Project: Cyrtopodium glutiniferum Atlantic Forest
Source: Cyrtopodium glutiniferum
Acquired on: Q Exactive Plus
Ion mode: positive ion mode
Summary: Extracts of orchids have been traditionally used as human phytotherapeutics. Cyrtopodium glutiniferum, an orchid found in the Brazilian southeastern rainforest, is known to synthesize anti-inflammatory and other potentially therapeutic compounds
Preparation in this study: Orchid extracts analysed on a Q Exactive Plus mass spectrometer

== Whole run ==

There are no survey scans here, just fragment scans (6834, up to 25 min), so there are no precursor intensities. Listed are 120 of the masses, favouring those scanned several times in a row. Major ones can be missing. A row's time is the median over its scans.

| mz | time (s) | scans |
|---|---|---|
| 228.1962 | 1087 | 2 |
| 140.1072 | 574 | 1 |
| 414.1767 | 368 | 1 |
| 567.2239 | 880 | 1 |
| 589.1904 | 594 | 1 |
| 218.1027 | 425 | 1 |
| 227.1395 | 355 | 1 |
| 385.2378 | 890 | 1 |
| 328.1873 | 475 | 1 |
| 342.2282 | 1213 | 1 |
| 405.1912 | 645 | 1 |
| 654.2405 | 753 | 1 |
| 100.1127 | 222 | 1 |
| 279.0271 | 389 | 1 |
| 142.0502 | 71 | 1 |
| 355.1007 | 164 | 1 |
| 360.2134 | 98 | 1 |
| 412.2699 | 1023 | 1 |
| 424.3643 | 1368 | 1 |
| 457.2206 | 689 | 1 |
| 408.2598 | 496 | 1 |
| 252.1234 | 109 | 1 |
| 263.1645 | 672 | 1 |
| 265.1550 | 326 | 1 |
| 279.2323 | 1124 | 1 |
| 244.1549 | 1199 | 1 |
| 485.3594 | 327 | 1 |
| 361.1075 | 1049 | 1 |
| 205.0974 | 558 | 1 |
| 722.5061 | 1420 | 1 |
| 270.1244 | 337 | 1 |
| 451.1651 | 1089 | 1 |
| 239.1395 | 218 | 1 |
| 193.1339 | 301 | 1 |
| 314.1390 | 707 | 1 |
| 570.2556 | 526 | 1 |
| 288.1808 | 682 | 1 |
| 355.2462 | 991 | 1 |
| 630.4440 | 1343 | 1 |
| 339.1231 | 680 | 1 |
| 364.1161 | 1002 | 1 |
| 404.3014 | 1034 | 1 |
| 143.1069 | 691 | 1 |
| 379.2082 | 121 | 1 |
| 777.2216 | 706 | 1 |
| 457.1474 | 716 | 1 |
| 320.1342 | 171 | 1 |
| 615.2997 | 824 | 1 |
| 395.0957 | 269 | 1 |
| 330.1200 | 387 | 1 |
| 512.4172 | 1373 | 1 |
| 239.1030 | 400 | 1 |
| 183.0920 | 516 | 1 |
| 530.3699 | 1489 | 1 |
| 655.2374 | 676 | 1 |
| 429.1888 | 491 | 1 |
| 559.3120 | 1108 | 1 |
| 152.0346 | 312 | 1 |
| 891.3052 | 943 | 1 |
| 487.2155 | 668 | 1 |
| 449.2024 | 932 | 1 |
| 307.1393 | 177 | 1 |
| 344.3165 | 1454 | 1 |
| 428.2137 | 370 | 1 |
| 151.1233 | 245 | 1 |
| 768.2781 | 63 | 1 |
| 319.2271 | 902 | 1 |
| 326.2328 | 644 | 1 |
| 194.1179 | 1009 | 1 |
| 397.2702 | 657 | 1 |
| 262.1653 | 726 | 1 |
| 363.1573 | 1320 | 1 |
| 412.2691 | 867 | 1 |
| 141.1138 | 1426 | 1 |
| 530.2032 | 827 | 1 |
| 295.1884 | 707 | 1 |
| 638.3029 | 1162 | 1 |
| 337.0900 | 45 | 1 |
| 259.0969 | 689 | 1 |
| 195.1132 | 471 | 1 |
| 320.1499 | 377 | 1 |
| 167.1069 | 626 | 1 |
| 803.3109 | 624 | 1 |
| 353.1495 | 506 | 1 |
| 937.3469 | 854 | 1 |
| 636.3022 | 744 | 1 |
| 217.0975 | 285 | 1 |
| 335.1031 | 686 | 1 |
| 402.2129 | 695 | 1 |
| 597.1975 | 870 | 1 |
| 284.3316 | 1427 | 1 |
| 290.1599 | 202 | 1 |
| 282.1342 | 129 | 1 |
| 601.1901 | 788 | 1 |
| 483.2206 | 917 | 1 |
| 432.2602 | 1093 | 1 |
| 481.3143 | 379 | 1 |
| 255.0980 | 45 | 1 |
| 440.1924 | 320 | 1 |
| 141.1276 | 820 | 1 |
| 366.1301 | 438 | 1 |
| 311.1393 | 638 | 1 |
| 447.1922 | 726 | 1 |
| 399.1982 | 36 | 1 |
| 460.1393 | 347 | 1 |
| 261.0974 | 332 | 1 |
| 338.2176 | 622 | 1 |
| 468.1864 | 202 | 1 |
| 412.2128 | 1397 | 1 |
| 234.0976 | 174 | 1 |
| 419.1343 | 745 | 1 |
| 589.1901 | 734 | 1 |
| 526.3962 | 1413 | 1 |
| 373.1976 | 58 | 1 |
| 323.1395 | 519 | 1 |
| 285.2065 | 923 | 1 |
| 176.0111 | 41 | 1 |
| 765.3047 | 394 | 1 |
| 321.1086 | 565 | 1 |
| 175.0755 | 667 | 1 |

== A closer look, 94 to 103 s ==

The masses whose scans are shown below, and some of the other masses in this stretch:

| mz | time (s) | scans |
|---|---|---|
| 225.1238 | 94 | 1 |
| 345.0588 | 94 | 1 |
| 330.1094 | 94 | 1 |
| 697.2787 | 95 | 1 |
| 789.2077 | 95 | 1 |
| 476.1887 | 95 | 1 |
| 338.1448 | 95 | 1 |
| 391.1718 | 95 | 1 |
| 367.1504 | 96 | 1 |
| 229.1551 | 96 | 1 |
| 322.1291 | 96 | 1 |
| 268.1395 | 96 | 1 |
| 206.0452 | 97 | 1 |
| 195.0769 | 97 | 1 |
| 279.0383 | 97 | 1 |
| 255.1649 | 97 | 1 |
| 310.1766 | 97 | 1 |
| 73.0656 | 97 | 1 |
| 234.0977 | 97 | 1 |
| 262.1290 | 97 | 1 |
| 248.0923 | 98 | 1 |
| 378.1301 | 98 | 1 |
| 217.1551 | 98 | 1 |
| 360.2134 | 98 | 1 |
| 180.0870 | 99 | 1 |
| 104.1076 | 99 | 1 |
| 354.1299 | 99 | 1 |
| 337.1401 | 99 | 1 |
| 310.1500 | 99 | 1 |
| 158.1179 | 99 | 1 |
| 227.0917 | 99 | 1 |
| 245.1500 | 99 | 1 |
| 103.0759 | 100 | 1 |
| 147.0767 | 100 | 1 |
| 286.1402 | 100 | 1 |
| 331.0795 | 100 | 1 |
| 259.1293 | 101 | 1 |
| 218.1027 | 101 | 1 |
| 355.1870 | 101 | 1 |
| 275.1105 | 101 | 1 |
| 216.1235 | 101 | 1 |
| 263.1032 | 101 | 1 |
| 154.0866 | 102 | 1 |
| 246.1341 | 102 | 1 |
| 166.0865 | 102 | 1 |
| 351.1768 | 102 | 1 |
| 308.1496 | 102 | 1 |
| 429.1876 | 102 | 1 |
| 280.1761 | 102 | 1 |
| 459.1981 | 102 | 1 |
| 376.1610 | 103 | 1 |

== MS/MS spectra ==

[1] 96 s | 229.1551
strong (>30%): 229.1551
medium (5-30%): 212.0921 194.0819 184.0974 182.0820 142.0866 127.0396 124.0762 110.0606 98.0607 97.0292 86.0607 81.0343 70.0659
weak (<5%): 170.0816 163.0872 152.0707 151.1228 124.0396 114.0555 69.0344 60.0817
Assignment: Tentative composition C11H21N2O3+.
Fragment ions:
- 229.1551 C11H21N2O3+ (precursor)
- 184.0974 C9H14NO3+ (C2H7N lost)
- 170.0816 C8H12NO3+ (C3H9N lost)
- 163.0872 C9H11N2O+
- 152.0707 C8H10NO2+
- 151.1228 C9H15N2+ (C2H6O3 lost)
- 142.0866 C7H12NO2+ (C4H9NO lost)
- 127.0396 C6H7O3+
- 124.0762 C7H10NO+
- 124.0396 C6H6NO2+
- 114.0555 C5H8NO2+
- 110.0606 C6H8NO+
- 98.0607 C5H8NO+
- 97.0292 C5H5O2+
- 86.0607 C4H8NO+
- 81.0343 C5H5O+
- 70.0659 C4H8N+
- 69.0344 C4H5O+
- 60.0817 C3H10N+

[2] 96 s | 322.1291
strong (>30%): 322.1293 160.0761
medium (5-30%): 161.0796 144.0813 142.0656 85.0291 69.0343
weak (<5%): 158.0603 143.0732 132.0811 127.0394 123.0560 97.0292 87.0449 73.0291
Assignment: C16H20NO6+; most likely C16H19NO6 as [M+H]+. No structure assigned.
Fragment ions:
- 322.1293 C16H20NO6+ (precursor)
- 160.0761 C10H10NO+
- 158.0603 C10H8NO+
- 144.0813 C10H10N+
- 142.0656 C10H8N+
- 132.0811 C9H10N+
- 97.0292 C5H5O2+
- 85.0291 C4H5O2+
- 73.0291 C3H5O2+
- 69.0343 C4H5O+

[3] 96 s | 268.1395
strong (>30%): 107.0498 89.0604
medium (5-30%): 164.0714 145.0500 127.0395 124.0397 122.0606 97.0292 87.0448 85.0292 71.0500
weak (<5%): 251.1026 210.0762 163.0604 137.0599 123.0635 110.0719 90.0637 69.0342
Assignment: C10H22NO7+; most likely C10H18O7 as [M+NH4]+. No structure assigned.
Structure candidates for C10H18O7 [M+NH4]+, most likely first:
- CC(=O)CCOC1OC(CO)C(O)C(O)C1O (in silico) 0.05
- 3,4-epoxybutyl-alpha-glucopyranoside, OCC1OC(OCCC2CO2)C(O)C(O)C1O 0.04
- CC(=O)C(C)OC1OC(CO)C(O)C(O)C1O (in silico) 0.03
- other 0.88
Fragment ions:
- 164.0714 C9H10NO2+
- 145.0500 C6H9O4+
- 127.0395 C6H7O3+
- 107.0498 C7H7O+
- 97.0292 C5H5O2+
- 89.0604 C4H9O2+
- 87.0448 C4H7O2+
- 85.0292 C4H5O2+
- 71.0500 C4H7O+
- 69.0342 C4H5O+

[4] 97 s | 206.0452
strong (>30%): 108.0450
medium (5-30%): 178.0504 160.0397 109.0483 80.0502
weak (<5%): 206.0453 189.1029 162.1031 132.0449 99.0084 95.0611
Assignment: Composition C10H8NO4+; not identified further.
Fragment ions:
- 206.0453 C10H8NO4+ (precursor)
- 178.0504 C9H8NO3+ (CO lost)
- 160.0397 C9H6NO2+ (CH2O2 lost)
- 108.0450 C6H6NO+ (C4H2O3 lost)

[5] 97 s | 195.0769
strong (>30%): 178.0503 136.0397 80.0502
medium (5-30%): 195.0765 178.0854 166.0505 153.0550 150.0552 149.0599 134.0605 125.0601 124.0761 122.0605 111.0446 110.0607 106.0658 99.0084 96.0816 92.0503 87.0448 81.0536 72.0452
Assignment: Composition C9H11N2O3+; not identified further.
Fragment ions:
- 195.0765 C9H11N2O3+ (precursor)
- 178.0503 C9H8NO3+ (NH3 lost)
- 166.0505 C8H8NO3+ (CH3N lost)
- 153.0550 C8H9O3+ (CH2N2 lost)
- 150.0552 C8H8NO2+ (CH3NO lost)
- 136.0397 C7H6NO2+ (C2H5NO lost)
- 134.0605 C8H8NO+ (CH3NO2 lost)
- 125.0601 C7H9O2+ (C2H2N2O lost)
- 124.0761 C7H10NO+ (C2HNO2 lost)
- 122.0605 C7H8NO+ (C2H3NO2 lost)
- 111.0446 C6H7O2+ (C3H4N2O lost)
- 110.0607 C6H8NO+ (C3H3NO2 lost)
- 106.0658 C7H8N+ (C2H3NO3 lost)
- 99.0084 C4H3O3+ (C5H8N2 lost)
- 96.0816 C6H10N+ (C3HNO3 lost)
- 92.0503 C6H6N+
- 87.0448 C4H7O2+
- 80.0502 C5H6N+
- 72.0452 C3H6NO+

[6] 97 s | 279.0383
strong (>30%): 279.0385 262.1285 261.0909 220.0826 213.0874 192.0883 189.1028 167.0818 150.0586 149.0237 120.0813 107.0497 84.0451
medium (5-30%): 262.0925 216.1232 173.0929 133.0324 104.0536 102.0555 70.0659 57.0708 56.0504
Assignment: Fragments with one fitting formula: 167.0818 C8H11N2O2+, 149.0237 C8H5O3+, 102.0555 C4H8NO2+, 84.0451 C4H6NO+, 70.0659 C4H8N+. No formula scored well. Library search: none.

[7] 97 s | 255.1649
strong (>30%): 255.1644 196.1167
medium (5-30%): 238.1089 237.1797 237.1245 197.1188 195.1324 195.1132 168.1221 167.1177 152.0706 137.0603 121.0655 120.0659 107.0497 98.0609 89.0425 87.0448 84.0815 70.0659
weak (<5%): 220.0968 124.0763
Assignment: Fragments with one fitting formula: 120.0659 C4H10NO3+, 84.0815 C5H10N+, 70.0659 C4H8N+. No formula scored well. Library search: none.

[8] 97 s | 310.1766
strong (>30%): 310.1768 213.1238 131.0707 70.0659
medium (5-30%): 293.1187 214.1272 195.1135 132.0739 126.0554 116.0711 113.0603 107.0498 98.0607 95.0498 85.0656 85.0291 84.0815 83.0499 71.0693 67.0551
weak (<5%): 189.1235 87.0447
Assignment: C15H24N3O4+; most likely C15H23N3O4 as [M+H]+. No structure assigned. Class: Polypeptides.
Structure candidates for C15H23N3O4 [M+H]+, most likely first:
- Pro-Pro-Pro, O=C(O)C1CCCN1C(=O)C1CCCN1C(=O)C1CCCN1 0.50
- other 0.50
Fragment ions:
- 310.1768 C15H24N3O4+ (precursor)
- 213.1238 C10H17N2O3+ (C5H7NO lost)
- 195.1135 C10H15N2O2+
- 189.1235 C8H17N2O3+
- 131.0707 C6H11O3+
- 126.0554 C6H8NO2+
- 116.0711 C5H10NO2+
- 113.0603 C6H9O2+
- 107.0498 C7H7O+
- 98.0607 C5H8NO+
- 95.0498 C6H7O+
- 87.0447 C4H7O2+
- 85.0656 C5H9O+
- 85.0291 C4H5O2+
- 84.0815 C5H10N+
- 83.0499 C5H7O+
- 70.0659 C4H8N+
- 67.0551 C5H7+

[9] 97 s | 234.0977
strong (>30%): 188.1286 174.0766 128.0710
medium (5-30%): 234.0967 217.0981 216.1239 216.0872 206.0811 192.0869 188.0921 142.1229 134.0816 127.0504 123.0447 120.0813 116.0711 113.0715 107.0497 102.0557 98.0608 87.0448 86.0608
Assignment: C9H16NO6+; most likely C9H15NO6 as [M+H]+. No structure assigned. Class: Carboxylic acids and derivatives.
Structure candidates for C9H15NO6 [M+H]+, most likely first:
- CC(=O)OC(C)C(NC(C)C(=O)O)C(=O)O 0.10
- 2-[[(1S)-1-carboxyethyl]amino]hexanedioic acid, CC(NC(CCCC(=O)O)C(=O)O)C(=O)O 0.06
- other 0.84
Fragment ions:
- 234.0967 C9H16NO6+ (precursor)
- 216.0872 C9H14NO5+ (H2O lost)
- 192.0869 C7H14NO5+ (C2H2O lost)
- 188.0921 C8H14NO4+ (CH2O2 lost)
- 174.0766 C7H12NO4+ (C2H4O2 lost)
- 134.0816 C5H12NO3+
- 128.0710 C6H10NO2+
- 123.0447 C7H7O2+
- 120.0813 C8H10N+
- 116.0711 C5H10NO2+
- 107.0497 C7H7O+
- 102.0557 C4H8NO2+
- 98.0608 C5H8NO+
- 87.0448 C4H7O2+
- 86.0608 C4H8NO+

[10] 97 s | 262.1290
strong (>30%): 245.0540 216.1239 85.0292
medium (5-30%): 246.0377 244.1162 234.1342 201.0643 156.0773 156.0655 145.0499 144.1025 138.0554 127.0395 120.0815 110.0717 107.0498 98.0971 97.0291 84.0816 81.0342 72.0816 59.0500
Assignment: Fragments are those of a acylcarnitine. Mass fits CAR 4:1;O2, C11H19NO6, as [M+H]+.
Fragment ions:
- 234.1342 C10H20NO5+ (CO lost)
- 216.1239 C10H18NO4+ (CH2O2 lost)
- 201.0643 C8H11NO5+•
- 156.0655 C7H10NO3+
- 145.0499 C6H9O4+
- 144.1025 C7H14NO2+
- 138.0554 C7H8NO2+
- 127.0395 C6H7O3+
- 120.0815 C8H10N+
- 107.0498 C7H7O+
- 98.0971 C6H12N+
- 97.0291 C5H5O2+
- 85.0292 C4H5O2+
- 84.0816 C5H10N+
- 81.0342 C5H5O+
- 72.0816 C4H10N+
- 59.0500 C3H7O+

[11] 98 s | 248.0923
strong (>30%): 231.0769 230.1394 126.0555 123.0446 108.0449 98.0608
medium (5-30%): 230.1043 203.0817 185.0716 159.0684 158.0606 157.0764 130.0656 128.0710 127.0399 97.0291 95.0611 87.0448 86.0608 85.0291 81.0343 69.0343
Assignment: Tentative composition C13H14NO4+.
Fragment ions:
- 159.0684 C10H9NO+•
- 158.0606 C10H8NO+ (C3H6O3 lost)
- 130.0656 C9H8N+
- 128.0710 C6H10NO2+
- 127.0399 C6H7O3+
- 126.0555 C6H8NO2+
- 123.0446 C7H7O2+
- 108.0449 C6H6NO+
- 98.0608 C5H8NO+
- 97.0291 C5H5O2+
- 87.0448 C4H7O2+
- 86.0608 C4H8NO+
- 85.0291 C4H5O2+
- 81.0343 C5H5O+
- 69.0343 C4H5O+

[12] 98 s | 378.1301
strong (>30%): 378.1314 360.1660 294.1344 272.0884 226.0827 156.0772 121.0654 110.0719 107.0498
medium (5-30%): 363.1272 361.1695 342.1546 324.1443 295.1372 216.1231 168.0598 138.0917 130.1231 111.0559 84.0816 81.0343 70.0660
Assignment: C17H20N3O7+; most likely C17H19N3O7 as [M+H]+. No structure assigned.
Fragment ions:
- 378.1314 C17H20N3O7+ (precursor)
- 294.1344 C15H20NO5+ (C2N2O2 lost)
- 272.0884 C10H14N3O6+
- 226.0827 C9H12N3O4+
- 156.0772 C6H10N3O2+
- 138.0917 C8H12NO+
- 121.0654 C8H9O+
- 111.0559 C5H7N2O+
- 110.0719 C5H8N3+
- 107.0498 C7H7O+
- 84.0816 C5H10N+
- 81.0343 C5H5O+
- 70.0660 C4H8N+

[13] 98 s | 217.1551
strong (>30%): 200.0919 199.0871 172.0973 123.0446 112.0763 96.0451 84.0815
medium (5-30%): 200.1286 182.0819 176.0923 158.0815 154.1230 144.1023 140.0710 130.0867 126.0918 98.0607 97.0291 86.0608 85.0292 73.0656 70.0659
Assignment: C10H21N2O3+; most likely C10H20N2O3 as [M+H]+. No structure assigned.
Fragment ions:
- 200.1286 C10H18NO3+ (NH3 lost)
- 172.0973 C8H14NO3+ (C2H7N lost)
- 158.0815 C7H12NO3+ (C3H9N lost)
- 154.1230 C9H16NO+ (CH5NO2 lost)
- 144.1023 C7H14NO2+ (C3H7NO lost)
- 140.0710 C7H10NO2+
- 130.0867 C6H12NO2+ (C4H9NO lost)
- 126.0918 C7H12NO+ (C3H9NO2 lost)
- 112.0763 C6H10NO+
- 98.0607 C5H8NO+
- 97.0291 C5H5O2+
- 96.0451 C5H6NO+
- 86.0608 C4H8NO+
- 85.0292 C4H5O2+
- 84.0815 C5H10N+
- 73.0656 C4H9O+
- 70.0659 C4H8N+

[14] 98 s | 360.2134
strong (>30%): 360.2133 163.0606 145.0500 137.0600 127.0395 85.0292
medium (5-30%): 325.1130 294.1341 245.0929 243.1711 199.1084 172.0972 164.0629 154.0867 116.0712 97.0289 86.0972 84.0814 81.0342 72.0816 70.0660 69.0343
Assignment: Tentative composition C16H30N3O6+.
Fragment ions:
- 360.2133 C16H30N3O6+ (precursor)
- 243.1711 C12H23N2O3+
- 199.1084 C9H15N2O3+
- 172.0972 C8H14NO3+
- 163.0606 C6H11O5+
- 154.0867 C8H12NO2+
- 145.0500 C6H9O4+
- 137.0600 C8H9O2+
- 127.0395 C6H7O3+
- 116.0712 C5H10NO2+
- 97.0289 C5H5O2+
- 86.0972 C5H12N+
- 85.0292 C4H5O2+
- 84.0814 C5H10N+
- 81.0342 C5H5O+
- 72.0816 C4H10N+
- 70.0660 C4H8N+
- 69.0343 C4H5O+

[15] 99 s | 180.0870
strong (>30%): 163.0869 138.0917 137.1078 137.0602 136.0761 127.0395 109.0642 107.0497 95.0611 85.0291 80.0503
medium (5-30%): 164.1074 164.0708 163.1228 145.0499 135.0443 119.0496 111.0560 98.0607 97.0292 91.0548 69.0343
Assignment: Tentative composition C6H14NO5+. May be an in-source fragment. Some main peaks are unassigned, so the spectrum may be mixed.

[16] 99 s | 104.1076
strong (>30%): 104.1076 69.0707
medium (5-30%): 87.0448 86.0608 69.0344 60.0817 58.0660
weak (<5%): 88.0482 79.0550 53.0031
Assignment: Neutral losses: H2O + NH3 to 69.0707, C2H6O to 58.0660. No formula scored well. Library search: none.

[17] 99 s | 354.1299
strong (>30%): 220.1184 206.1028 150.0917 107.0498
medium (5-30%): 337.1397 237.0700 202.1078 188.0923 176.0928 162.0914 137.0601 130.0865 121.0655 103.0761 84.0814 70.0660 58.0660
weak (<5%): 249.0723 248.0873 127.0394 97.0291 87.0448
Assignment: C15H20N3O7+; most likely C15H19N3O7 as [M+H]+. No structure assigned. This scan alone may not settle the call.
Fragment ions:
- 249.0723 C8H13N2O7+
- 206.1028 C8H16NO5+
- 202.1078 C9H16NO4+
- 188.0923 C8H14NO4+
- 176.0928 C7H14NO4+
- 162.0914 C10H12NO+
- 150.0917 C9H12NO+
- 137.0601 C8H9O2+
- 130.0865 C6H12NO2+
- 127.0394 C6H7O3+
- 121.0655 C8H9O+
- 107.0498 C7H7O+
- 103.0761 C5H11O2+
- 97.0291 C5H5O2+
- 87.0448 C4H7O2+
- 84.0814 C5H10N+
- 70.0660 C4H8N+
- 58.0660 C3H8N+

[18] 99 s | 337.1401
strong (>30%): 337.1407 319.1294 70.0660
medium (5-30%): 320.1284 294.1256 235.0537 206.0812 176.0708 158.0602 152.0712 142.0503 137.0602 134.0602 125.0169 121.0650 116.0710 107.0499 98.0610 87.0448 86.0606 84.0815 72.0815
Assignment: Tentative composition C16H21N2O6+.
Fragment ions:
- 337.1407 C16H21N2O6+ (precursor)
- 206.0812 C11H12NO3+
- 176.0708 C10H10NO2+
- 158.0602 C10H8NO+
- 152.0712 C8H10NO2+
- 142.0503 C6H8NO3+
- 137.0602 C8H9O2+
- 134.0602 C8H8NO+
- 121.0650 C8H9O+
- 116.0710 C5H10NO2+
- 107.0499 C7H7O+
- 98.0610 C5H8NO+
- 87.0448 C4H7O2+
- 86.0606 C4H8NO+
- 84.0815 C5H10N+
- 72.0815 C4H10N+
- 70.0660 C4H8N+

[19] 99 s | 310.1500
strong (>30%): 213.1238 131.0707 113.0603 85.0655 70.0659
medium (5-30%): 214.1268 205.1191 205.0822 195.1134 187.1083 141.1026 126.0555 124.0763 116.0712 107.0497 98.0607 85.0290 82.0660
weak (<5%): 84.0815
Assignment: Composition C12H24NO8+; not identified further.
Fragment ions:
- 131.0707 C6H11O3+
- 113.0603 C6H9O2+
- 107.0497 C7H7O+
- 85.0655 C5H9O+
- 85.0290 C4H5O2+

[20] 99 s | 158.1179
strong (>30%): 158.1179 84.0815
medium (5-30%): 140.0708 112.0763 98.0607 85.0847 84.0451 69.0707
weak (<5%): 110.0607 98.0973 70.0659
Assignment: C8H16NO2+; most likely C8H15NO2 as [M+H]+. No structure assigned.
Fragment ions:
- 158.1179 C8H16NO2+ (precursor)
- 112.0763 C6H10NO+ (C2H6O lost)
- 98.0607 C5H8NO+ (C3H8O lost)
- 84.0815 C5H10N+ (C3H6O2 lost)
- 84.0451 C4H6NO+ (C4H10O lost)
- 70.0659 C4H8N+ (C4H8O2 lost)
- 69.0707 C5H9+ (C3H7NO2 lost)

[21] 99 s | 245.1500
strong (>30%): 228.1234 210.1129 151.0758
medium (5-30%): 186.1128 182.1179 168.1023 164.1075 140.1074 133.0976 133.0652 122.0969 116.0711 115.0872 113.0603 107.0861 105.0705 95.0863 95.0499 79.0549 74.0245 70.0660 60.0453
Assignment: Composition C11H21N2O4+; not identified further.
Fragment ions:
- 228.1234 C11H18NO4+ (NH3 lost)
- 210.1129 C11H16NO3+ (H2O + NH3 lost)
- 186.1128 C9H16NO3+ (C2H5NO lost)
- 182.1179 C10H16NO2+ (CH5NO2 lost)
- 168.1023 C9H14NO2+ (C2H7NO2 lost)
- 164.1075 C10H14NO+
- 151.0758 C9H11O2+
- 140.1074 C8H14NO+
- 133.0976 C5H13N2O2+
- 133.0652 C9H9O+
- 122.0969 C8H12N+
- 116.0711 C5H10NO2+
- 115.0872 C5H11N2O+
- 113.0603 C6H9O2+
- 107.0861 C8H11+
- 105.0705 C8H9+
- 95.0863 C7H11+
- 95.0499 C6H7O+
- 79.0549 C6H7+
- 74.0245 C2H4NO2+
- 70.0660 C4H8N+
- 60.0453 C2H6NO+

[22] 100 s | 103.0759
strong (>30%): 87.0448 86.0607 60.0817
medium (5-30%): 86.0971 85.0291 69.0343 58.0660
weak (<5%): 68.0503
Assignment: Tentative composition C5H11O2+. Some main peaks are unassigned, so the spectrum may be mixed.

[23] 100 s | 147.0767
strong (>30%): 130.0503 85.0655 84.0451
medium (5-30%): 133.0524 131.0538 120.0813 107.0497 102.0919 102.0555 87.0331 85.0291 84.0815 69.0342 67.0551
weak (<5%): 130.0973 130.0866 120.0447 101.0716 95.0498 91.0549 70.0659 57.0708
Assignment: C5H11N2O3+; most likely C5H10N2O3 as [M+H]+. No structure assigned.

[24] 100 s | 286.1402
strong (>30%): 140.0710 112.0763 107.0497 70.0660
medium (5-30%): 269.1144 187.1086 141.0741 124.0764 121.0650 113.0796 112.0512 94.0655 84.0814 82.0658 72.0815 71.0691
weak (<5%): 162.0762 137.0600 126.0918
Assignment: C12H20N3O5+; most likely C12H19N3O5 as [M+H]+. No structure assigned. Class: Carboxylic acids and derivatives.
Structure candidates for C12H19N3O5 [M+H]+, most likely first:
- CC(=O)N1CCCC1C(=O)NC(CCC(N)=O)C(=O)O (in silico) 0.15
- other 0.85
Fragment ions:
- 269.1144 C12H17N2O5+ (NH3 lost)
- 187.1086 C8H15N2O3+ (C4H5NO2 lost)
- 162.0762 C6H12NO4+
- 140.0710 C7H10NO2+
- 137.0600 C8H9O2+
- 126.0918 C7H12NO+
- 124.0764 C7H10NO+
- 121.0650 C8H9O+
- 112.0763 C6H10NO+
- 112.0512 C4H6N3O+
- 107.0497 C7H7O+
- 94.0655 C6H8N+
- 84.0814 C5H10N+
- 82.0658 C5H8N+
- 72.0815 C4H10N+
- 70.0660 C4H8N+

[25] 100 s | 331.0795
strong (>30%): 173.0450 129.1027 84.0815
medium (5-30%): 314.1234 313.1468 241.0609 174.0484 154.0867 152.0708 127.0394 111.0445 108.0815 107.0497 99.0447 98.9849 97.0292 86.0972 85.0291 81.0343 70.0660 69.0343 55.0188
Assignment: Fragments with one fitting formula: 154.0867 C8H12NO2+, 129.1027 C6H13N2O+, 127.0394 C6H7O3+, 111.0445 C6H7O2+, 108.0815 C7H10N+, 107.0497 C7H7O+, 99.0447 C5H7O2+, 97.0292 C5H5O2+, 86.0972 C5H12N+, 85.0291 C4H5O2+, 84.0815 C5H10N+, 81.0343 C5H5O+, 69.0343 C4H5O+. No formula scored well. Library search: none.

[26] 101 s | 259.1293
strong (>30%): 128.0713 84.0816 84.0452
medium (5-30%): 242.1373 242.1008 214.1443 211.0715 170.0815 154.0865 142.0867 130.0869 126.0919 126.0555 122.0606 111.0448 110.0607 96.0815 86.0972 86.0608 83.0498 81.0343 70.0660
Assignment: C11H19N2O5+; most likely C11H18N2O5 as [M+H]+. No structure assigned.
Fragment ions:
- 211.0715 C9H11N2O4+
- 170.0815 C8H12NO3+ (C3H7NO2 lost)
- 154.0865 C8H12NO2+
- 142.0867 C7H12NO2+
- 130.0869 C6H12NO2+
- 128.0713 C6H10NO2+
- 126.0919 C7H12NO+
- 126.0555 C6H8NO2+
- 122.0606 C7H8NO+
- 111.0448 C6H7O2+
- 110.0607 C6H8NO+
- 96.0815 C6H10N+
- 86.0972 C5H12N+
- 86.0608 C4H8NO+
- 84.0816 C5H10N+
- 84.0452 C4H6NO+
- 83.0498 C5H7O+
- 81.0343 C5H5O+
- 70.0660 C4H8N+

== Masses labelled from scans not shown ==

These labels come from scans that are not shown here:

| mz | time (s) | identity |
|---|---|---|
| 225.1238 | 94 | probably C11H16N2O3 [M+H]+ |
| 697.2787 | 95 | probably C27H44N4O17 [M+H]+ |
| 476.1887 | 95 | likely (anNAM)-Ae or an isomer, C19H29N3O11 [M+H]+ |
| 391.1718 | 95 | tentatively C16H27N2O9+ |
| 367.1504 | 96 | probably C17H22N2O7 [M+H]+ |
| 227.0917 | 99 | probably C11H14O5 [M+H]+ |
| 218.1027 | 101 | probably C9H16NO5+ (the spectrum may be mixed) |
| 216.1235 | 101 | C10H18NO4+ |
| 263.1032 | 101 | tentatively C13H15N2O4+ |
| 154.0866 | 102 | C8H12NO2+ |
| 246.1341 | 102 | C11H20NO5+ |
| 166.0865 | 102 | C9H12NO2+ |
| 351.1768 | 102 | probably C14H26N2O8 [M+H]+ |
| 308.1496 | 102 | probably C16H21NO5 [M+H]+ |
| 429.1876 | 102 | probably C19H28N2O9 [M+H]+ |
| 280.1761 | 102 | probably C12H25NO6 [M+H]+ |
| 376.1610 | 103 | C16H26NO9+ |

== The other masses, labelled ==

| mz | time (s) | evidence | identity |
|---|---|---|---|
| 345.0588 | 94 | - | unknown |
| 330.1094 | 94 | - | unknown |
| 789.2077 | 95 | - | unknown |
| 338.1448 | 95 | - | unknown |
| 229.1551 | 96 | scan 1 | tentatively C11H21N2O3+ |
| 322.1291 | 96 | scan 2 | probably C16H19NO6 [M+H]+ |
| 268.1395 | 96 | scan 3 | probably C10H18O7 [M+NH4]+ |
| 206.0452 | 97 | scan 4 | C10H8NO4+ |
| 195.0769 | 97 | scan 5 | C9H11N2O3+ |
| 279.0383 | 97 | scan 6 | unknown |
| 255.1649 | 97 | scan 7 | unknown |
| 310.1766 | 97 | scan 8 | probably C15H23N3O4 [M+H]+ |
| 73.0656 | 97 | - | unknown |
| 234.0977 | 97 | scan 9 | probably C9H15NO6 [M+H]+ |
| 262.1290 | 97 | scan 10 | CAR 4:1;O2, C11H19NO6 [M+H]+ |
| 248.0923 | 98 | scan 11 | tentatively C13H14NO4+ |
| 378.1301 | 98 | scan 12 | probably C17H19N3O7 [M+H]+ |
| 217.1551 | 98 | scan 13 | probably C10H20N2O3 [M+H]+ |
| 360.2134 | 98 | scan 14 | tentatively C16H30N3O6+ |
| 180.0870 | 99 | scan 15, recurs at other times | tentatively C6H14NO5+ (the spectrum may be mixed) (perhaps background, or a peak's tail) |
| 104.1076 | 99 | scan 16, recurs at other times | unknown (perhaps background, or a peak's tail) |
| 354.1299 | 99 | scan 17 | probably C15H19N3O7 [M+H]+ |
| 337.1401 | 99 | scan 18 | tentatively C16H21N2O6+ |
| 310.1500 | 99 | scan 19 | C12H24NO8+ |
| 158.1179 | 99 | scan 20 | probably C8H15NO2 [M+H]+ |
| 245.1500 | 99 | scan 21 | C11H21N2O4+ |
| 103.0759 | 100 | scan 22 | tentatively C5H11O2+ (the spectrum may be mixed) |
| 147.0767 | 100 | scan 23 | probably C5H10N2O3 [M+H]+ |
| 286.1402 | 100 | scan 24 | probably C12H19N3O5 [M+H]+ |
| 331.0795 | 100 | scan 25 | unknown |
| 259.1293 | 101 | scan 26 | probably C11H18N2O5 [M+H]+ |
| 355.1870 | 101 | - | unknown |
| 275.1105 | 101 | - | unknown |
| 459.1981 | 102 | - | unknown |